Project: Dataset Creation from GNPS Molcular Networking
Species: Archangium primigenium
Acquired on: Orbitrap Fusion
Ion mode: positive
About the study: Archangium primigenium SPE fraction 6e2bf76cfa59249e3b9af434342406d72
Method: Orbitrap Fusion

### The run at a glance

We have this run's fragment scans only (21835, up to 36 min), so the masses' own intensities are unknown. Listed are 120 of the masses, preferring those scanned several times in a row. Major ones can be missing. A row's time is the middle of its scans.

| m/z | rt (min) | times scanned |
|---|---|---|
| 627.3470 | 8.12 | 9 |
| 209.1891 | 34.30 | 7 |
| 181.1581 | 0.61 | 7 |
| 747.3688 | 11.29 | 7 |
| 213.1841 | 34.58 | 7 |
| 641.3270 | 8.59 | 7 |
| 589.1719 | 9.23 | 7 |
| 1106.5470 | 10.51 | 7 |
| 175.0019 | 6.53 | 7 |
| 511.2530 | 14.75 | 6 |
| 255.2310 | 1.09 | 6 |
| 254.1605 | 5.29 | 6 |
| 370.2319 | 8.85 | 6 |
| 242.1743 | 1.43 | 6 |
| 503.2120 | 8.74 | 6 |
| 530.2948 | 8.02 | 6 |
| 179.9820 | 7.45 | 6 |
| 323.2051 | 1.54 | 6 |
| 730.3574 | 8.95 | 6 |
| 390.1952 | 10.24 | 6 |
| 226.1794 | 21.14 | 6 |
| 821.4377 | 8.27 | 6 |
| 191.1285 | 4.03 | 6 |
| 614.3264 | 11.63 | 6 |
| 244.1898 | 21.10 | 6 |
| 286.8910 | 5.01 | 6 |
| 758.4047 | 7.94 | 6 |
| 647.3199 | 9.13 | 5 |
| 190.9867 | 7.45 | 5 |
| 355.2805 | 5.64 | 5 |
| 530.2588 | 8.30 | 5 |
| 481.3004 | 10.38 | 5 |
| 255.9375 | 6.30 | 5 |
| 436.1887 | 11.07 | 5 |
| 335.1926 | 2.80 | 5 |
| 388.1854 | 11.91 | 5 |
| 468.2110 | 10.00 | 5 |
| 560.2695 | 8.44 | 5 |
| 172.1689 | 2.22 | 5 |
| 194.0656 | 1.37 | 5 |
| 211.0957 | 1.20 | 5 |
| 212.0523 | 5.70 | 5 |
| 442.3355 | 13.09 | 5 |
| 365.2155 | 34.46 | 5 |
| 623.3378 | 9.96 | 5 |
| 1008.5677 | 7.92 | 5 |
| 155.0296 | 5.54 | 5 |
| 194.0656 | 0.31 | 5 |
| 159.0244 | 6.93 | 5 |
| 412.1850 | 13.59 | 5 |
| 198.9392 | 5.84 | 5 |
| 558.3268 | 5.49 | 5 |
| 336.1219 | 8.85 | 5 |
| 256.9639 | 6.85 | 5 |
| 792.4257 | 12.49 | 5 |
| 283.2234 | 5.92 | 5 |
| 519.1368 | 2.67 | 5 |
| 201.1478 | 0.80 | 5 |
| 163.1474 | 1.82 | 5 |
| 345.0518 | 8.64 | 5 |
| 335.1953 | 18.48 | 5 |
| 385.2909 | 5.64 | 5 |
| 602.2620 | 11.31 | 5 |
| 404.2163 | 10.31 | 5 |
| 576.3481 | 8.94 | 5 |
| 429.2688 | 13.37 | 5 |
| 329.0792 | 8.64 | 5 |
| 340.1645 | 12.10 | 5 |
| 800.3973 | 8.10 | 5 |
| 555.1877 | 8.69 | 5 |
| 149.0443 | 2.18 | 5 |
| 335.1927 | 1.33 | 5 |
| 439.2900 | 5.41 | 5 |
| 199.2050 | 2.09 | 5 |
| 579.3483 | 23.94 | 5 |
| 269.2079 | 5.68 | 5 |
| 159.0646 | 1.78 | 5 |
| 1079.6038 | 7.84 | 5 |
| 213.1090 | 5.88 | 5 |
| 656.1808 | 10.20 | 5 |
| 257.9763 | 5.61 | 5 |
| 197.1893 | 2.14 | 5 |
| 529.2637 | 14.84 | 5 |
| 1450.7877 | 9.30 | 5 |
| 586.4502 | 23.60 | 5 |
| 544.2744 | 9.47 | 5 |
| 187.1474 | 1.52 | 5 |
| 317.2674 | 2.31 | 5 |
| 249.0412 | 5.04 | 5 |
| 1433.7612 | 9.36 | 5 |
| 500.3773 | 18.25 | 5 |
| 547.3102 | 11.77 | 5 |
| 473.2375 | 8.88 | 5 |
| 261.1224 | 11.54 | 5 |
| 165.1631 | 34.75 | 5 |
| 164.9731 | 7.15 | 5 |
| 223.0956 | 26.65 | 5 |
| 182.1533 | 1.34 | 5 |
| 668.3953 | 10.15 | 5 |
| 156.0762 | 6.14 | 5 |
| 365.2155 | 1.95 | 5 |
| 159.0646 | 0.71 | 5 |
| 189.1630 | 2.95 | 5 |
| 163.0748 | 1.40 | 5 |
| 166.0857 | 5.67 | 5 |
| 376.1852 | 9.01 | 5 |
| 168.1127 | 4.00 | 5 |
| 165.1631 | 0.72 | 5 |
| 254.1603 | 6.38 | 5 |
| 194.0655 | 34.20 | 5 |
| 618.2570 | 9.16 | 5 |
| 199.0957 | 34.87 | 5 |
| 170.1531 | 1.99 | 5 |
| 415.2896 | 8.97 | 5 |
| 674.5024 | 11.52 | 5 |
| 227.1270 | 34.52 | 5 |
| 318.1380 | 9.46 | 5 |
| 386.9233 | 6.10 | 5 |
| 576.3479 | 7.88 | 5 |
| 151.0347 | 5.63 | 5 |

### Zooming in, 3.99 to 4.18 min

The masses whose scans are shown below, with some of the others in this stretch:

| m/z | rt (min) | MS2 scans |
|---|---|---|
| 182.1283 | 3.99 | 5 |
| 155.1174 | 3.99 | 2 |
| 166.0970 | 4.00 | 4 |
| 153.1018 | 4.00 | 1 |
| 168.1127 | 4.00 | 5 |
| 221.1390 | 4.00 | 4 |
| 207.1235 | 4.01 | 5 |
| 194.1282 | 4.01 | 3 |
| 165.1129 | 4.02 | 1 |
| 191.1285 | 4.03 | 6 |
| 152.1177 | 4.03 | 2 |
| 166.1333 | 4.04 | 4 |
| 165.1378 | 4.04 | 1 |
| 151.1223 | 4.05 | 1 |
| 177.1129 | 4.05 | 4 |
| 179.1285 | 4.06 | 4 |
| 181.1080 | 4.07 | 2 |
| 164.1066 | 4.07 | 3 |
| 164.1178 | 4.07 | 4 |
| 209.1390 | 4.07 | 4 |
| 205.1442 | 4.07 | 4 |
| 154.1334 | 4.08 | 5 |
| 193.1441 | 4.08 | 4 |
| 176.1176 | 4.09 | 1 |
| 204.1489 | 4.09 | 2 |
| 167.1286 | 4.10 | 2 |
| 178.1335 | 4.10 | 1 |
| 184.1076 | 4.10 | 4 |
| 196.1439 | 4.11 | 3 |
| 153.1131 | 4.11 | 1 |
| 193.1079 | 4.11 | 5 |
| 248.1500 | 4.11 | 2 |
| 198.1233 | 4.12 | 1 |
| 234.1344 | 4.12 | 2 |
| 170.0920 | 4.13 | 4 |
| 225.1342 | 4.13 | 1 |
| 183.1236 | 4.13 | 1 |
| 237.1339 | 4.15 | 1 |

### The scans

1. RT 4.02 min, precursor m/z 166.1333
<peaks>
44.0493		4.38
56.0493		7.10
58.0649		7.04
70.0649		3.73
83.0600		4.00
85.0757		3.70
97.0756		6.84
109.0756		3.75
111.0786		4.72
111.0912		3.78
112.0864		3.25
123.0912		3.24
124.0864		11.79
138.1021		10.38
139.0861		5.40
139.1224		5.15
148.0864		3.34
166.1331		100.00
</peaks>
Composition C9H16N3+; not identified further.
Peaks: 44.0493: C2H6N+; 56.0493: C3H6N+; 58.0649: C3H8N+; 70.0649: C4H8N+ (C5H8N2 lost); 83.0600: C4H7N2+ (C5H9N lost); 85.0757: C4H9N2+ (C5H7N lost); 97.0756: C5H9N2+ (C4H7N lost); 109.0756: C6H9N2+ (C3H7N lost); 111.0912: C6H11N2+ (C3H5N lost); 112.0864: C5H10N3+ (C4H6 lost); 123.0912: C7H11N2+ (C2H5N lost); 124.0864: C6H10N3+ (C3H6 lost); 138.1021: C7H12N3+ (C2H4 lost); 139.1224: C8H15N2+ (HCN lost); 166.1331: precursor

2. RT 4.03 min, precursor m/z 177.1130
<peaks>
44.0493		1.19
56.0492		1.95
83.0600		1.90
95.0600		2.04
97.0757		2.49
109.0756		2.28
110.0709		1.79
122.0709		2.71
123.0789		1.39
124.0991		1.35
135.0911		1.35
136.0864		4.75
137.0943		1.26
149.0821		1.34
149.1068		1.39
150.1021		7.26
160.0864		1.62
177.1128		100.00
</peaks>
Composition C9H13N4+; not identified further.
Peaks: 44.0493: C2H6N+; 56.0492: C3H6N+; 83.0600: C4H7N2+ (C5H6N2 lost); 95.0600: C5H7N2+ (C4H6N2 lost); 97.0757: C5H9N2+ (C4H4N2 lost); 109.0756: C6H9N2+ (C3H4N2 lost); 110.0709: C5H8N3+ (C4H5N lost); 122.0709: C6H8N3+ (C3H5N lost); 123.0789: C6H9N3+•; 135.0911: C8H11N2+ (CH2N2 lost); 136.0864: C7H10N3+ (C2H3N lost); 137.0943: C7H11N3+•; 149.0821: C7H9N4+ (C2H4 lost); 150.1021: C8H12N3+ (HCN lost); 160.0864: C9H10N3+ (NH3 lost); 177.1128: precursor

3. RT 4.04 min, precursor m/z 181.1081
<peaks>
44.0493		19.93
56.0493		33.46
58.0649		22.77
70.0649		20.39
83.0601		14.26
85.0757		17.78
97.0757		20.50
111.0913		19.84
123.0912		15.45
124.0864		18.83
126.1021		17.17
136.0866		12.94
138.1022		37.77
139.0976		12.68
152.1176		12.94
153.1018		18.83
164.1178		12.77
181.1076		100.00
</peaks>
Ion formula probably C8H13N4O+.
Peaks: 44.0493: C2H6N+; 56.0493: C3H6N+; 58.0649: C3H8N+; 70.0649: C4H8N+; 83.0601: C4H7N2+ (C4H6N2O lost); 85.0757: C4H9N2+ (C4H4N2O lost); 97.0757: C5H9N2+ (C3H4N2O lost); 111.0913: C6H11N2+ (C2H2N2O lost); 123.0912: C7H11N2+ (CH2N2O lost); 124.0864: C6H10N3+ (C2H3NO lost); 126.1021: C6H12N3+ (C2HNO lost); 136.0866: C7H10N3+ (CH3NO lost); 138.1022: C7H12N3+ (HNCO lost); 139.0976: C6H11N4+ (C2H2O lost); 181.1076: precursor

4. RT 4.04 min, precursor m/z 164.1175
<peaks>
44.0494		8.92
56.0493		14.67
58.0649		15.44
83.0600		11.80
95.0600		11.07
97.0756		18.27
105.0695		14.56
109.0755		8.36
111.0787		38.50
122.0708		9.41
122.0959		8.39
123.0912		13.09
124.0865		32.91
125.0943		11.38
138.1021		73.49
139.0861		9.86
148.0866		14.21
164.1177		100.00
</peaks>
Ion formula probably C9H14N3+.
Peaks: 44.0494: C2H6N+; 56.0493: C3H6N+; 58.0649: C3H8N+; 83.0600: C4H7N2+ (C5H7N lost); 95.0600: C5H7N2+ (C4H7N lost); 97.0756: C5H9N2+ (C4H5N lost); 105.0695: C8H9+ (CH5N3 lost); 109.0755: C6H9N2+ (C3H5N lost); 122.0708: C6H8N3+ (C3H6 lost); 122.0959: C8H12N+ (CH2N2 lost); 123.0912: C7H11N2+ (C2H3N lost); 124.0865: C6H10N3+ (C3H4 lost); 138.1021: C7H12N3+ (C2H2 lost); 148.0866: C8H10N3+ (CH4 lost); 164.1177: precursor

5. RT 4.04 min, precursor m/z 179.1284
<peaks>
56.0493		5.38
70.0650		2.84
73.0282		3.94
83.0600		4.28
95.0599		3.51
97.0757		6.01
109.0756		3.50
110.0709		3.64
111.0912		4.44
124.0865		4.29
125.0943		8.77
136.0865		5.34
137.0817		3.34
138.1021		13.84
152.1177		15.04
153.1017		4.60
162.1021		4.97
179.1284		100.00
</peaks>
Ion formula probably C9H15N4+.
Peaks: 56.0493: C3H6N+; 70.0650: C4H8N+; 83.0600: C4H7N2+ (C5H8N2 lost); 95.0599: C5H7N2+ (C4H8N2 lost); 97.0757: C5H9N2+ (C4H6N2 lost); 109.0756: C6H9N2+ (C3H6N2 lost); 110.0709: C5H8N3+ (C4H7N lost); 111.0912: C6H11N2+ (C3H4N2 lost); 124.0865: C6H10N3+ (C3H5N lost); 136.0865: C7H10N3+ (C2H5N lost); 137.0817: C6H9N4+ (C3H6 lost); 138.1021: C7H12N3+ (C2H3N lost); 152.1177: C8H14N3+ (HCN lost); 162.1021: C9H12N3+ (NH3 lost); 179.1284: precursor

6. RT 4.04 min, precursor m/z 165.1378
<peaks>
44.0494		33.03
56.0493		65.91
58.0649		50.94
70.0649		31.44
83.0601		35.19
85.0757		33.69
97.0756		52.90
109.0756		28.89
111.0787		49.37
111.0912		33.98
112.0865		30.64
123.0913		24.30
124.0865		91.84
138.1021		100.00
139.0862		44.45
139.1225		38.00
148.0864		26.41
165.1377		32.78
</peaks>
Ion formula probably C10H17N2+. This spectrum alone may not be enough to confirm it.
Peaks: 44.0494: C2H6N+; 56.0493: C3H6N+; 58.0649: C3H8N+; 70.0649: C4H8N+ (C6H9N lost); 83.0601: C4H7N2+ (C6H10 lost); 85.0757: C4H9N2+ (C6H8 lost); 97.0756: C5H9N2+ (C5H8 lost); 109.0756: C6H9N2+ (C4H8 lost); 111.0912: C6H11N2+ (C4H6 lost); 123.0913: C7H11N2+ (C3H6 lost); 139.1225: C8H15N2+ (C2H2 lost); 165.1377: precursor

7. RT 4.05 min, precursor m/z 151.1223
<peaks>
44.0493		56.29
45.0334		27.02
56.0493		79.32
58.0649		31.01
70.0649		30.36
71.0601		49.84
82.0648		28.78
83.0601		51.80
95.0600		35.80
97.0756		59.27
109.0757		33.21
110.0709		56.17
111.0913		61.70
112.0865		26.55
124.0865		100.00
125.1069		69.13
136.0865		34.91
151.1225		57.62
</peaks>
Ion formula probably C9H15N2+.
Peaks: 44.0493: C2H6N+; 56.0493: C3H6N+ (C6H9N lost); 58.0649: C3H8N+ (C6H7N lost); 70.0649: C4H8N+ (C5H7N lost); 71.0601: C3H7N2+ (C6H8 lost); 82.0648: C5H8N+ (C4H7N lost); 83.0601: C4H7N2+ (C5H8 lost); 95.0600: C5H7N2+ (C4H8 lost); 97.0756: C5H9N2+ (C4H6 lost); 109.0757: C6H9N2+ (C3H6 lost); 111.0913: C6H11N2+ (C3H4 lost); 125.1069: C7H13N2+ (C2H2 lost); 151.1225: precursor

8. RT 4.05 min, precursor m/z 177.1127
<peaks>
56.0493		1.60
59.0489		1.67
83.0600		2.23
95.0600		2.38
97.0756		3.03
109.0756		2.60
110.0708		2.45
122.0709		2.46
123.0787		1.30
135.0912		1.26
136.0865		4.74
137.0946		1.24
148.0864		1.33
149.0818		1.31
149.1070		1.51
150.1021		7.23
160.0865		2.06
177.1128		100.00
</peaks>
Composition C9H13N4+; not identified further.
Peaks: 56.0493: C3H6N+; 83.0600: C4H7N2+ (C5H6N2 lost); 95.0600: C5H7N2+ (C4H6N2 lost); 97.0756: C5H9N2+ (C4H4N2 lost); 109.0756: C6H9N2+ (C3H4N2 lost); 110.0708: C5H8N3+ (C4H5N lost); 122.0709: C6H8N3+ (C3H5N lost); 123.0787: C6H9N3+•; 135.0912: C8H11N2+ (CH2N2 lost); 136.0865: C7H10N3+ (C2H3N lost); 137.0946: C7H11N3+•; 148.0864: C8H10N3+ (CH3N lost); 149.0818: C7H9N4+ (C2H4 lost); 150.1021: C8H12N3+ (HCN lost); 160.0865: C9H10N3+ (NH3 lost); 177.1128: precursor

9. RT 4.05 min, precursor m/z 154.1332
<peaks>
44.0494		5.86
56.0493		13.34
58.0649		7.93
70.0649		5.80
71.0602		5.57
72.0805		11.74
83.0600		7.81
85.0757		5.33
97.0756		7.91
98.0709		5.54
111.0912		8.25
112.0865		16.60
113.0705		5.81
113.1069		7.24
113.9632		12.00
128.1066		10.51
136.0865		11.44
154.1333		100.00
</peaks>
Composition C8H16N3+; not identified further.
Peaks: 44.0494: C2H6N+; 56.0493: C3H6N+ (C5H10N2 lost); 58.0649: C3H8N+ (C5H8N2 lost); 70.0649: C4H8N+ (C4H8N2 lost); 71.0602: C3H7N2+ (C5H9N lost); 72.0805: C4H10N+ (C4H6N2 lost); 83.0600: C4H7N2+ (C4H9N lost); 85.0757: C4H9N2+ (C4H7N lost); 97.0756: C5H9N2+ (C3H7N lost); 98.0709: C4H8N3+ (C4H8 lost); 111.0912: C6H11N2+ (C2H5N lost); 112.0865: C5H10N3+ (C3H6 lost); 113.1069: C6H13N2+ (C2H3N lost); 154.1333: precursor

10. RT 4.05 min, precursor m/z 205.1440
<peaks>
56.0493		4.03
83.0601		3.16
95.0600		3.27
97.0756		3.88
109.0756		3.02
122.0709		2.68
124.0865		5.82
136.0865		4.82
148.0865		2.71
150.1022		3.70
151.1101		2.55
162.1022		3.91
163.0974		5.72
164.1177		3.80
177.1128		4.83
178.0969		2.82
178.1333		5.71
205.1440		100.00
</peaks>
Ion formula probably C11H17N4+.
Peaks: 56.0493: C3H6N+; 83.0601: C4H7N2+; 95.0600: C5H7N2+; 97.0756: C5H9N2+; 109.0756: C6H9N2+ (C5H8N2 lost); 122.0709: C6H8N3+ (C5H9N lost); 124.0865: C6H10N3+ (C5H7N lost); 136.0865: C7H10N3+ (C4H7N lost); 148.0865: C8H10N3+ (C3H7N lost); 150.1022: C8H12N3+ (C3H5N lost); 151.1101: C8H13N3+•; 162.1022: C9H12N3+ (C2H5N lost); 163.0974: C8H11N4+ (C3H6 lost); 164.1177: C9H14N3+ (C2H3N lost); 178.1333: C10H16N3+ (HCN lost); 205.1440: precursor

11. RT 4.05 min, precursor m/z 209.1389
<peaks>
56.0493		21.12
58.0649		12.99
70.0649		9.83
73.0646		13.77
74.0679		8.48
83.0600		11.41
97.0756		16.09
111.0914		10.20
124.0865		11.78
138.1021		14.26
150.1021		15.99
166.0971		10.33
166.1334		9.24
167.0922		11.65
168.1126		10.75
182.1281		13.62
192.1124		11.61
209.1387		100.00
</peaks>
Composition C10H17N4O+; not identified further. This ion alone may not settle the call.
Peaks: 56.0493: C3H6N+; 58.0649: C3H8N+; 70.0649: C4H8N+; 73.0646: C4H9O+; 83.0600: C4H7N2+; 97.0756: C5H9N2+; 111.0914: C6H11N2+ (C4H6N2O lost); 124.0865: C6H10N3+ (C4H7NO lost); 138.1021: C7H12N3+ (C3H5NO lost); 150.1021: C8H12N3+ (C2H5NO lost); 166.0971: C8H12N3O+ (C2H5N lost); 166.1334: C9H16N3+ (HNCO lost); 167.0922: C7H11N4O+ (C3H6 lost); 168.1126: C8H14N3O+ (C2H3N lost); 182.1281: C9H16N3O+ (HCN lost); 192.1124: C10H14N3O+ (NH3 lost); 209.1387: precursor

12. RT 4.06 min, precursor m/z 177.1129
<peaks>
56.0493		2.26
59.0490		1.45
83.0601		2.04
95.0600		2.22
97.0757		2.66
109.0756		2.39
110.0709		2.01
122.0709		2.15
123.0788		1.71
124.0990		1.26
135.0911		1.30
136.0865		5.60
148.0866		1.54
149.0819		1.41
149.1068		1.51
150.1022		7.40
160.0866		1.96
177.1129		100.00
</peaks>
Composition C9H13N4+; not identified further.
Peaks: 56.0493: C3H6N+; 83.0601: C4H7N2+ (C5H6N2 lost); 95.0600: C5H7N2+ (C4H6N2 lost); 97.0757: C5H9N2+ (C4H4N2 lost); 109.0756: C6H9N2+ (C3H4N2 lost); 110.0709: C5H8N3+ (C4H5N lost); 122.0709: C6H8N3+ (C3H5N lost); 123.0788: C6H9N3+•; 135.0911: C8H11N2+ (CH2N2 lost); 136.0865: C7H10N3+ (C2H3N lost); 148.0866: C8H10N3+ (CH3N lost); 149.0819: C7H9N4+ (C2H4 lost); 150.1022: C8H12N3+ (HCN lost); 160.0866: C9H10N3+ (NH3 lost); 177.1129: precursor

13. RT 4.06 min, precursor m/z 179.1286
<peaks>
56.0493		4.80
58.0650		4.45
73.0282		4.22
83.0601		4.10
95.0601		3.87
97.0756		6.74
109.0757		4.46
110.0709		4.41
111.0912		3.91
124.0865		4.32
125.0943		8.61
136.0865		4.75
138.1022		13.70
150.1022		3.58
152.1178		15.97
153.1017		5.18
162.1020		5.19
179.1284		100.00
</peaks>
Ion formula probably C9H15N4+.
Peaks: 56.0493: C3H6N+; 58.0650: C3H8N+; 83.0601: C4H7N2+ (C5H8N2 lost); 95.0601: C5H7N2+ (C4H8N2 lost); 97.0756: C5H9N2+ (C4H6N2 lost); 109.0757: C6H9N2+ (C3H6N2 lost); 110.0709: C5H8N3+ (C4H7N lost); 111.0912: C6H11N2+ (C3H4N2 lost); 124.0865: C6H10N3+ (C3H5N lost); 136.0865: C7H10N3+ (C2H5N lost); 138.1022: C7H12N3+ (C2H3N lost); 150.1022: C8H12N3+ (CH3N lost); 152.1178: C8H14N3+ (HCN lost); 162.1020: C9H12N3+ (NH3 lost); 179.1284: precursor

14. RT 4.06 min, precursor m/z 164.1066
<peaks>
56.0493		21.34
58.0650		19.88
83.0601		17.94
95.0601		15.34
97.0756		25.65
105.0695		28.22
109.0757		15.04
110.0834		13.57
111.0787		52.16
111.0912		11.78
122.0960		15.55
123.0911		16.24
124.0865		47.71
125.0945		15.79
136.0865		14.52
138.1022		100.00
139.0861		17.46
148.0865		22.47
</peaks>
Precursor loses C2H2O to 122.0960. Fragments with one fitting formula: 148.0865 C8H10N3+, 136.0865 C7H10N3+, 124.0865 C6H10N3+, 123.0911 C7H11N2+, 122.0960 C8H12N+, 109.0757 C6H9N2+, 105.0695 C8H9+, 97.0756 C5H9N2+, 95.0601 C5H7N2+, 58.0650 C3H8N+, 56.0493 C3H6N+. No formula scored well. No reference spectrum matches.

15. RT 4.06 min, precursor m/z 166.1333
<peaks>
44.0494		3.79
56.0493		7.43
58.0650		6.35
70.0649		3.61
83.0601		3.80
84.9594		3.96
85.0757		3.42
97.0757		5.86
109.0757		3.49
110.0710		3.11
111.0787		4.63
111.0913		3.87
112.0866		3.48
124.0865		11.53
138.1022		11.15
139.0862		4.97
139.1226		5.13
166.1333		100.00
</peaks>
Composition C9H16N3+; not identified further.
Peaks: 44.0494: C2H6N+; 56.0493: C3H6N+; 58.0650: C3H8N+; 70.0649: C4H8N+ (C5H8N2 lost); 83.0601: C4H7N2+ (C5H9N lost); 85.0757: C4H9N2+ (C5H7N lost); 97.0757: C5H9N2+ (C4H7N lost); 109.0757: C6H9N2+ (C3H7N lost); 110.0710: C5H8N3+ (C4H8 lost); 111.0913: C6H11N2+ (C3H5N lost); 112.0866: C5H10N3+ (C4H6 lost); 124.0865: C6H10N3+ (C3H6 lost); 138.1022: C7H12N3+ (C2H4 lost); 139.1226: C8H15N2+ (HCN lost); 166.1333: precursor

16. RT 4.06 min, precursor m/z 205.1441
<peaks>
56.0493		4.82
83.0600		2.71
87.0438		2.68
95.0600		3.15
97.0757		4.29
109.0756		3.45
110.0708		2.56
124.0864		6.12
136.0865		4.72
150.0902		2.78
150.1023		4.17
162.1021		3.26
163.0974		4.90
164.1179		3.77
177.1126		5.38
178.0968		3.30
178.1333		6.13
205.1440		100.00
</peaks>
Ion formula probably C11H17N4+.
Peaks: 56.0493: C3H6N+; 83.0600: C4H7N2+; 95.0600: C5H7N2+; 97.0757: C5H9N2+; 109.0756: C6H9N2+ (C5H8N2 lost); 110.0708: C5H8N3+ (C6H9N lost); 124.0864: C6H10N3+ (C5H7N lost); 136.0865: C7H10N3+ (C4H7N lost); 150.0902: C7H10N4+•; 150.1023: C8H12N3+ (C3H5N lost); 162.1021: C9H12N3+ (C2H5N lost); 163.0974: C8H11N4+ (C3H6 lost); 164.1179: C9H14N3+ (C2H3N lost); 178.1333: C10H16N3+ (HCN lost); 205.1440: precursor

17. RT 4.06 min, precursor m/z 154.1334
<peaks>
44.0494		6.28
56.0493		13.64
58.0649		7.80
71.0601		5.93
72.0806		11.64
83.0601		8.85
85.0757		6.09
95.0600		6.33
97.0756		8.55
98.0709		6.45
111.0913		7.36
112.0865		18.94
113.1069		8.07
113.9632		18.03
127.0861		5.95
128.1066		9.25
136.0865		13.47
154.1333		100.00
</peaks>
Composition C8H16N3+; not identified further.
Peaks: 44.0494: C2H6N+; 56.0493: C3H6N+ (C5H10N2 lost); 58.0649: C3H8N+ (C5H8N2 lost); 71.0601: C3H7N2+ (C5H9N lost); 72.0806: C4H10N+ (C4H6N2 lost); 83.0601: C4H7N2+ (C4H9N lost); 85.0757: C4H9N2+ (C4H7N lost); 95.0600: C5H7N2+ (C3H9N lost); 97.0756: C5H9N2+ (C3H7N lost); 98.0709: C4H8N3+ (C4H8 lost); 111.0913: C6H11N2+ (C2H5N lost); 112.0865: C5H10N3+ (C3H6 lost); 113.1069: C6H13N2+ (C2H3N lost); 154.1333: precursor

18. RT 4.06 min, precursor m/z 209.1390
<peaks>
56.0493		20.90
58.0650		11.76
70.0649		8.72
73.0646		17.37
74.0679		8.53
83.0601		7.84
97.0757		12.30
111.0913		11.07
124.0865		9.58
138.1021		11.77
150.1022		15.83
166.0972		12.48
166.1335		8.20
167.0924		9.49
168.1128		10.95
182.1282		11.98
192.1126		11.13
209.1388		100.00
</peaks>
Composition C10H17N4O+; not identified further. This ion alone may not settle the call.
Peaks: 56.0493: C3H6N+; 58.0650: C3H8N+; 70.0649: C4H8N+; 73.0646: C4H9O+; 83.0601: C4H7N2+; 97.0757: C5H9N2+; 111.0913: C6H11N2+ (C4H6N2O lost); 124.0865: C6H10N3+ (C4H7NO lost); 138.1021: C7H12N3+ (C3H5NO lost); 150.1022: C8H12N3+ (C2H5NO lost); 166.0972: C8H12N3O+ (C2H5N lost); 166.1335: C9H16N3+ (HNCO lost); 167.0924: C7H11N4O+ (C3H6 lost); 168.1128: C8H14N3O+ (C2H3N lost); 182.1282: C9H16N3O+ (HCN lost); 192.1126: C10H14N3O+ (NH3 lost); 209.1388: precursor

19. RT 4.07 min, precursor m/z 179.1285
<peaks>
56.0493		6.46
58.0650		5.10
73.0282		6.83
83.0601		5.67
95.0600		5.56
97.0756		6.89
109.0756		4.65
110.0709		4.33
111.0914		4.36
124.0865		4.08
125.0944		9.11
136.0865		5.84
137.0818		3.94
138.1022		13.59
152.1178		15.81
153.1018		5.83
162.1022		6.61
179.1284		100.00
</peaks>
Composition C9H15N4+; not identified further.
Peaks: 56.0493: C3H6N+; 58.0650: C3H8N+; 83.0601: C4H7N2+ (C5H8N2 lost); 95.0600: C5H7N2+ (C4H8N2 lost); 97.0756: C5H9N2+ (C4H6N2 lost); 109.0756: C6H9N2+ (C3H6N2 lost); 110.0709: C5H8N3+ (C4H7N lost); 111.0914: C6H11N2+ (C3H4N2 lost); 124.0865: C6H10N3+ (C3H5N lost); 136.0865: C7H10N3+ (C2H5N lost); 137.0818: C6H9N4+ (C3H6 lost); 138.1022: C7H12N3+ (C2H3N lost); 152.1178: C8H14N3+ (HCN lost); 162.1022: C9H12N3+ (NH3 lost); 179.1284: precursor

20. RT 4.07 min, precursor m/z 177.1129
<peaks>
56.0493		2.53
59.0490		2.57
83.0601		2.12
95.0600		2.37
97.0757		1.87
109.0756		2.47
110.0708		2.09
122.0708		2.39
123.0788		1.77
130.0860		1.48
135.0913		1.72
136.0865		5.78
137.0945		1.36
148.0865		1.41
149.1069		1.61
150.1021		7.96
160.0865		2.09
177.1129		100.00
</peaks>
Composition C9H13N4+; not identified further.
Peaks: 56.0493: C3H6N+; 83.0601: C4H7N2+ (C5H6N2 lost); 95.0600: C5H7N2+ (C4H6N2 lost); 97.0757: C5H9N2+ (C4H4N2 lost); 109.0756: C6H9N2+ (C3H4N2 lost); 110.0708: C5H8N3+ (C4H5N lost); 122.0708: C6H8N3+ (C3H5N lost); 123.0788: C6H9N3+•; 135.0913: C8H11N2+ (CH2N2 lost); 136.0865: C7H10N3+ (C2H3N lost); 137.0945: C7H11N3+•; 148.0865: C8H10N3+ (CH3N lost); 150.1021: C8H12N3+ (HCN lost); 160.0865: C9H10N3+ (NH3 lost); 177.1129: precursor

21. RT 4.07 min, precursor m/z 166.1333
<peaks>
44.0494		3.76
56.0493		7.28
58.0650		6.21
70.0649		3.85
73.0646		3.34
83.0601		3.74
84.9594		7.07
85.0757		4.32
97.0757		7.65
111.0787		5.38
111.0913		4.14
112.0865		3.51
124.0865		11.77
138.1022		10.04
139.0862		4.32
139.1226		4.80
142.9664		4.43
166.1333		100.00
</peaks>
Tentatively tetrydamine, CNc1c2c(nn1C)CCCC2 or a related isomer (C9H15N3, [M+H]+).
Structure candidates for C9H15N3 [M+H]+, most likely first: tetrydamine, CNc1c2c(nn1C)CCCC2, p=10%; other, p=90%
Peaks: 44.0494: C2H6N+; 56.0493: C3H6N+; 58.0650: C3H8N+; 70.0649: C4H8N+ (C5H8N2 lost); 83.0601: C4H7N2+ (C5H9N lost); 85.0757: C4H9N2+ (C5H7N lost); 97.0757: C5H9N2+ (C4H7N lost); 111.0913: C6H11N2+ (C3H5N lost); 112.0865: C5H10N3+ (C4H6 lost); 124.0865: C6H10N3+ (C3H6 lost); 138.1022: C7H12N3+ (C2H4 lost); 139.1226: C8H15N2+ (HCN lost); 166.1333: precursor

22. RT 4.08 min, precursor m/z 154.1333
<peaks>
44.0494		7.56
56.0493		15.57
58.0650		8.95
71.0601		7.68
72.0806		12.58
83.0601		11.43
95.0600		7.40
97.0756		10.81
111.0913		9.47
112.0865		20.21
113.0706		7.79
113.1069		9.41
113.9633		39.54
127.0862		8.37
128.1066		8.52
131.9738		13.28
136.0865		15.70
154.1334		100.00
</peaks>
Ion C8H16N3+, likely [M+H]+ of C8H15N3; structure open.
Peaks: 44.0494: C2H6N+; 56.0493: C3H6N+ (C5H10N2 lost); 58.0650: C3H8N+ (C5H8N2 lost); 71.0601: C3H7N2+ (C5H9N lost); 72.0806: C4H10N+ (C4H6N2 lost); 83.0601: C4H7N2+ (C4H9N lost); 95.0600: C5H7N2+ (C3H9N lost); 97.0756: C5H9N2+ (C3H7N lost); 111.0913: C6H11N2+ (C2H5N lost); 112.0865: C5H10N3+ (C3H6 lost); 113.1069: C6H13N2+ (C2H3N lost); 154.1334: precursor

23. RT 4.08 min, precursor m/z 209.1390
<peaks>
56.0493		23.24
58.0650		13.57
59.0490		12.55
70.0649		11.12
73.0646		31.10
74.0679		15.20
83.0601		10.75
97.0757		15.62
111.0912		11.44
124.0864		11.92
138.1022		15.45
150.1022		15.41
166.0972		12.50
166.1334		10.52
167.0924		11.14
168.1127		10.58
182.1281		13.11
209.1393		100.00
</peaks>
Composition C10H17N4O+; not identified further. This ion alone may not settle the call.
Peaks: 56.0493: C3H6N+; 58.0650: C3H8N+; 59.0490: C3H7O+; 70.0649: C4H8N+; 73.0646: C4H9O+; 83.0601: C4H7N2+; 97.0757: C5H9N2+; 111.0912: C6H11N2+ (C4H6N2O lost); 124.0864: C6H10N3+ (C4H7NO lost); 138.1022: C7H12N3+ (C3H5NO lost); 150.1022: C8H12N3+ (C2H5NO lost); 166.0972: C8H12N3O+ (C2H5N lost); 166.1334: C9H16N3+ (HNCO lost); 167.0924: C7H11N4O+ (C3H6 lost); 168.1127: C8H14N3O+ (C2H3N lost); 182.1281: C9H16N3O+ (HCN lost); 209.1393: precursor

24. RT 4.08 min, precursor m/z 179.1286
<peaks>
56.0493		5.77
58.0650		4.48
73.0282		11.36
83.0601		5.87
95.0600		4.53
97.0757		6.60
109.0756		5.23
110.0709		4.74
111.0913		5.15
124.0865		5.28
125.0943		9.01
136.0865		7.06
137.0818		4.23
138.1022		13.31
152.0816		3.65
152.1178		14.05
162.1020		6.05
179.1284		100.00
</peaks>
Composition C9H15N4+; not identified further.
Peaks: 56.0493: C3H6N+; 58.0650: C3H8N+; 83.0601: C4H7N2+ (C5H8N2 lost); 95.0600: C5H7N2+ (C4H8N2 lost); 97.0757: C5H9N2+ (C4H6N2 lost); 109.0756: C6H9N2+ (C3H6N2 lost); 110.0709: C5H8N3+ (C4H7N lost); 111.0913: C6H11N2+ (C3H4N2 lost); 124.0865: C6H10N3+ (C3H5N lost); 136.0865: C7H10N3+ (C2H5N lost); 137.0818: C6H9N4+ (C3H6 lost); 138.1022: C7H12N3+ (C2H3N lost); 152.1178: C8H14N3+ (HCN lost); 162.1020: C9H12N3+ (NH3 lost); 179.1284: precursor

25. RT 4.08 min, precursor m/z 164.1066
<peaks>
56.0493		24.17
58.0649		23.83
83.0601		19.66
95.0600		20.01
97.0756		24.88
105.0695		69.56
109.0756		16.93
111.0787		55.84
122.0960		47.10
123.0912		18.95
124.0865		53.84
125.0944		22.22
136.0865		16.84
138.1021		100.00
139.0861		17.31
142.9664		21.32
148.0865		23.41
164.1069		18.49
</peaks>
Precursor loses C2H2O to 122.0960. Fragments with one fitting formula: 148.0865 C8H10N3+, 136.0865 C7H10N3+, 124.0865 C6H10N3+, 123.0912 C7H11N2+, 122.0960 C8H12N+, 109.0756 C6H9N2+, 105.0695 C8H9+, 97.0756 C5H9N2+, 95.0600 C5H7N2+, 58.0649 C3H8N+, 56.0493 C3H6N+. No formula scored well. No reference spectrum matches.

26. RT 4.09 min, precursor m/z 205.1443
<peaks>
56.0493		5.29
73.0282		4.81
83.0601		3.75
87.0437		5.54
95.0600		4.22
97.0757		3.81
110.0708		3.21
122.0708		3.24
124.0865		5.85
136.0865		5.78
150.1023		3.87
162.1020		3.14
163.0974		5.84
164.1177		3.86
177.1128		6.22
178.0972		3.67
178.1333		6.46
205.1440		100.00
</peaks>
Ion formula probably C11H17N4+.
Peaks: 56.0493: C3H6N+; 83.0601: C4H7N2+; 95.0600: C5H7N2+; 97.0757: C5H9N2+; 110.0708: C5H8N3+ (C6H9N lost); 122.0708: C6H8N3+ (C5H9N lost); 124.0865: C6H10N3+ (C5H7N lost); 136.0865: C7H10N3+ (C4H7N lost); 150.1023: C8H12N3+ (C3H5N lost); 162.1020: C9H12N3+ (C2H5N lost); 163.0974: C8H11N4+ (C3H6 lost); 164.1177: C9H14N3+ (C2H3N lost); 178.1333: C10H16N3+ (HCN lost); 205.1440: precursor

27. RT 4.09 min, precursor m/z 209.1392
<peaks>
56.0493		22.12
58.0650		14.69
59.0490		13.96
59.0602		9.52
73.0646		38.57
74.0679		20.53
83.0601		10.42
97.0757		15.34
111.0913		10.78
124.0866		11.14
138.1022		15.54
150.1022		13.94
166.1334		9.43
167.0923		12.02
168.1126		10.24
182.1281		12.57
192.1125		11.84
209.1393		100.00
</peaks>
Ion formula probably C10H17N4O+. This ion alone may not settle the call.
Peaks: 56.0493: C3H6N+; 58.0650: C3H8N+; 59.0490: C3H7O+; 59.0602: C2H7N2+; 73.0646: C4H9O+; 83.0601: C4H7N2+; 97.0757: C5H9N2+; 111.0913: C6H11N2+ (C4H6N2O lost); 124.0866: C6H10N3+ (C4H7NO lost); 138.1022: C7H12N3+ (C3H5NO lost); 150.1022: C8H12N3+ (C2H5NO lost); 166.1334: C9H16N3+ (HNCO lost); 167.0923: C7H11N4O+ (C3H6 lost); 168.1126: C8H14N3O+ (C2H3N lost); 182.1281: C9H16N3O+ (HCN lost); 192.1125: C10H14N3O+ (NH3 lost); 209.1393: precursor

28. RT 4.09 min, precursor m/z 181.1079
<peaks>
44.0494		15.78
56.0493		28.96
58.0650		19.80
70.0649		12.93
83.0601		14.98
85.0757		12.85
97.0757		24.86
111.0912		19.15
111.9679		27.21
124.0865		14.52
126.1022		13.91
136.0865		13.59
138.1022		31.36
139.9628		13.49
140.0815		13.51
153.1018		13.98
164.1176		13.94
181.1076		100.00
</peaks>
Ion formula probably C8H13N4O+.
Peaks: 44.0494: C2H6N+; 56.0493: C3H6N+; 58.0650: C3H8N+; 70.0649: C4H8N+; 83.0601: C4H7N2+ (C4H6N2O lost); 85.0757: C4H9N2+ (C4H4N2O lost); 97.0757: C5H9N2+ (C3H4N2O lost); 111.0912: C6H11N2+ (C2H2N2O lost); 124.0865: C6H10N3+ (C2H3NO lost); 126.1022: C6H12N3+ (C2HNO lost); 136.0865: C7H10N3+ (CH3NO lost); 138.1022: C7H12N3+ (HNCO lost); 140.0815: C6H10N3O+ (C2H3N lost); 181.1076: precursor

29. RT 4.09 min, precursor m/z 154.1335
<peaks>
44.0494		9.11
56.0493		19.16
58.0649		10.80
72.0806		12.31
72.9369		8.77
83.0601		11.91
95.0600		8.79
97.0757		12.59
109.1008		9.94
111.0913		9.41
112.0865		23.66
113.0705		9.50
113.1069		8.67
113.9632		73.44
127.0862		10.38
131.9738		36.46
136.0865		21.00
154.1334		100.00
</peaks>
Ion C8H16N3+, likely [M+H]+ of C8H15N3; structure open.

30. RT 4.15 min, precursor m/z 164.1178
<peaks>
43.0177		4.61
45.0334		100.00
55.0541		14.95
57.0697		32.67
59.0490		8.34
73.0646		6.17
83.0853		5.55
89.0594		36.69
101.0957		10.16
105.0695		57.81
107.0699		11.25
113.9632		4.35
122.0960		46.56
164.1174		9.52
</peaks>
Ion formula probably C9H14N3+. This scan alone may not settle the call.

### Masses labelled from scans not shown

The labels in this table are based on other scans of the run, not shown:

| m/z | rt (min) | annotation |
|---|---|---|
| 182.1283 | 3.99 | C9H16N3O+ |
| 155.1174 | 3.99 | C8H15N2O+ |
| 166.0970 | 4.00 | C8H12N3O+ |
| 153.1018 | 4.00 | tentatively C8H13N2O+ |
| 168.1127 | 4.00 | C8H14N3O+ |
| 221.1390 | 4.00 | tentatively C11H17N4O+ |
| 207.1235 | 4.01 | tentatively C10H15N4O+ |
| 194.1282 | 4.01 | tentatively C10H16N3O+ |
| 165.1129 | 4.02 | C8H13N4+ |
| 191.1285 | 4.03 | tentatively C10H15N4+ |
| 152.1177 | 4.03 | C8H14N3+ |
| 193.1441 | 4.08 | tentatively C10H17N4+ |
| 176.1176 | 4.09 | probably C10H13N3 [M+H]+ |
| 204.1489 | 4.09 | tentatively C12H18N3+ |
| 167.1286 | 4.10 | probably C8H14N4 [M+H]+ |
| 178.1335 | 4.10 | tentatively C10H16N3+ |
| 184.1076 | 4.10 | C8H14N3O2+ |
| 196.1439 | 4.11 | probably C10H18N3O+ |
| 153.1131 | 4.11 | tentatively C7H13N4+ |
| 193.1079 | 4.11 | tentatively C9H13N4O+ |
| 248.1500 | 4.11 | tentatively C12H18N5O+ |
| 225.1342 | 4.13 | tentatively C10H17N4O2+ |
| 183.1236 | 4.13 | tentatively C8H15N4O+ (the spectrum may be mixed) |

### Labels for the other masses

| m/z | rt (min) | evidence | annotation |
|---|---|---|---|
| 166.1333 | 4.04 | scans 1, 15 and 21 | tentatively tetrydamine or an isomer, C9H15N3 [M+H]+ |
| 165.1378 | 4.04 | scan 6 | tentatively C10H17N2+ |
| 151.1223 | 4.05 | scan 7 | tentatively C9H15N2+ |
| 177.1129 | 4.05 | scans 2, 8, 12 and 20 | C9H13N4+ |
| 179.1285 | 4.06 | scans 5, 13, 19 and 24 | tentatively C9H15N4+ |
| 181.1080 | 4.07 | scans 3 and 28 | tentatively C8H13N4O+ |
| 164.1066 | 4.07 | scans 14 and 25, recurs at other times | unknown (perhaps background, or a peak's tail) |
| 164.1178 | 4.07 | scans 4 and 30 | tentatively C9H14N3+ |
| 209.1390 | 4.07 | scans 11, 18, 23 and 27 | probably C10H17N4O+ |
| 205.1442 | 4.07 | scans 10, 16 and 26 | tentatively C11H17N4+ |
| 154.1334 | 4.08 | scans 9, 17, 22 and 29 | probably C8H15N3 [M+H]+ |
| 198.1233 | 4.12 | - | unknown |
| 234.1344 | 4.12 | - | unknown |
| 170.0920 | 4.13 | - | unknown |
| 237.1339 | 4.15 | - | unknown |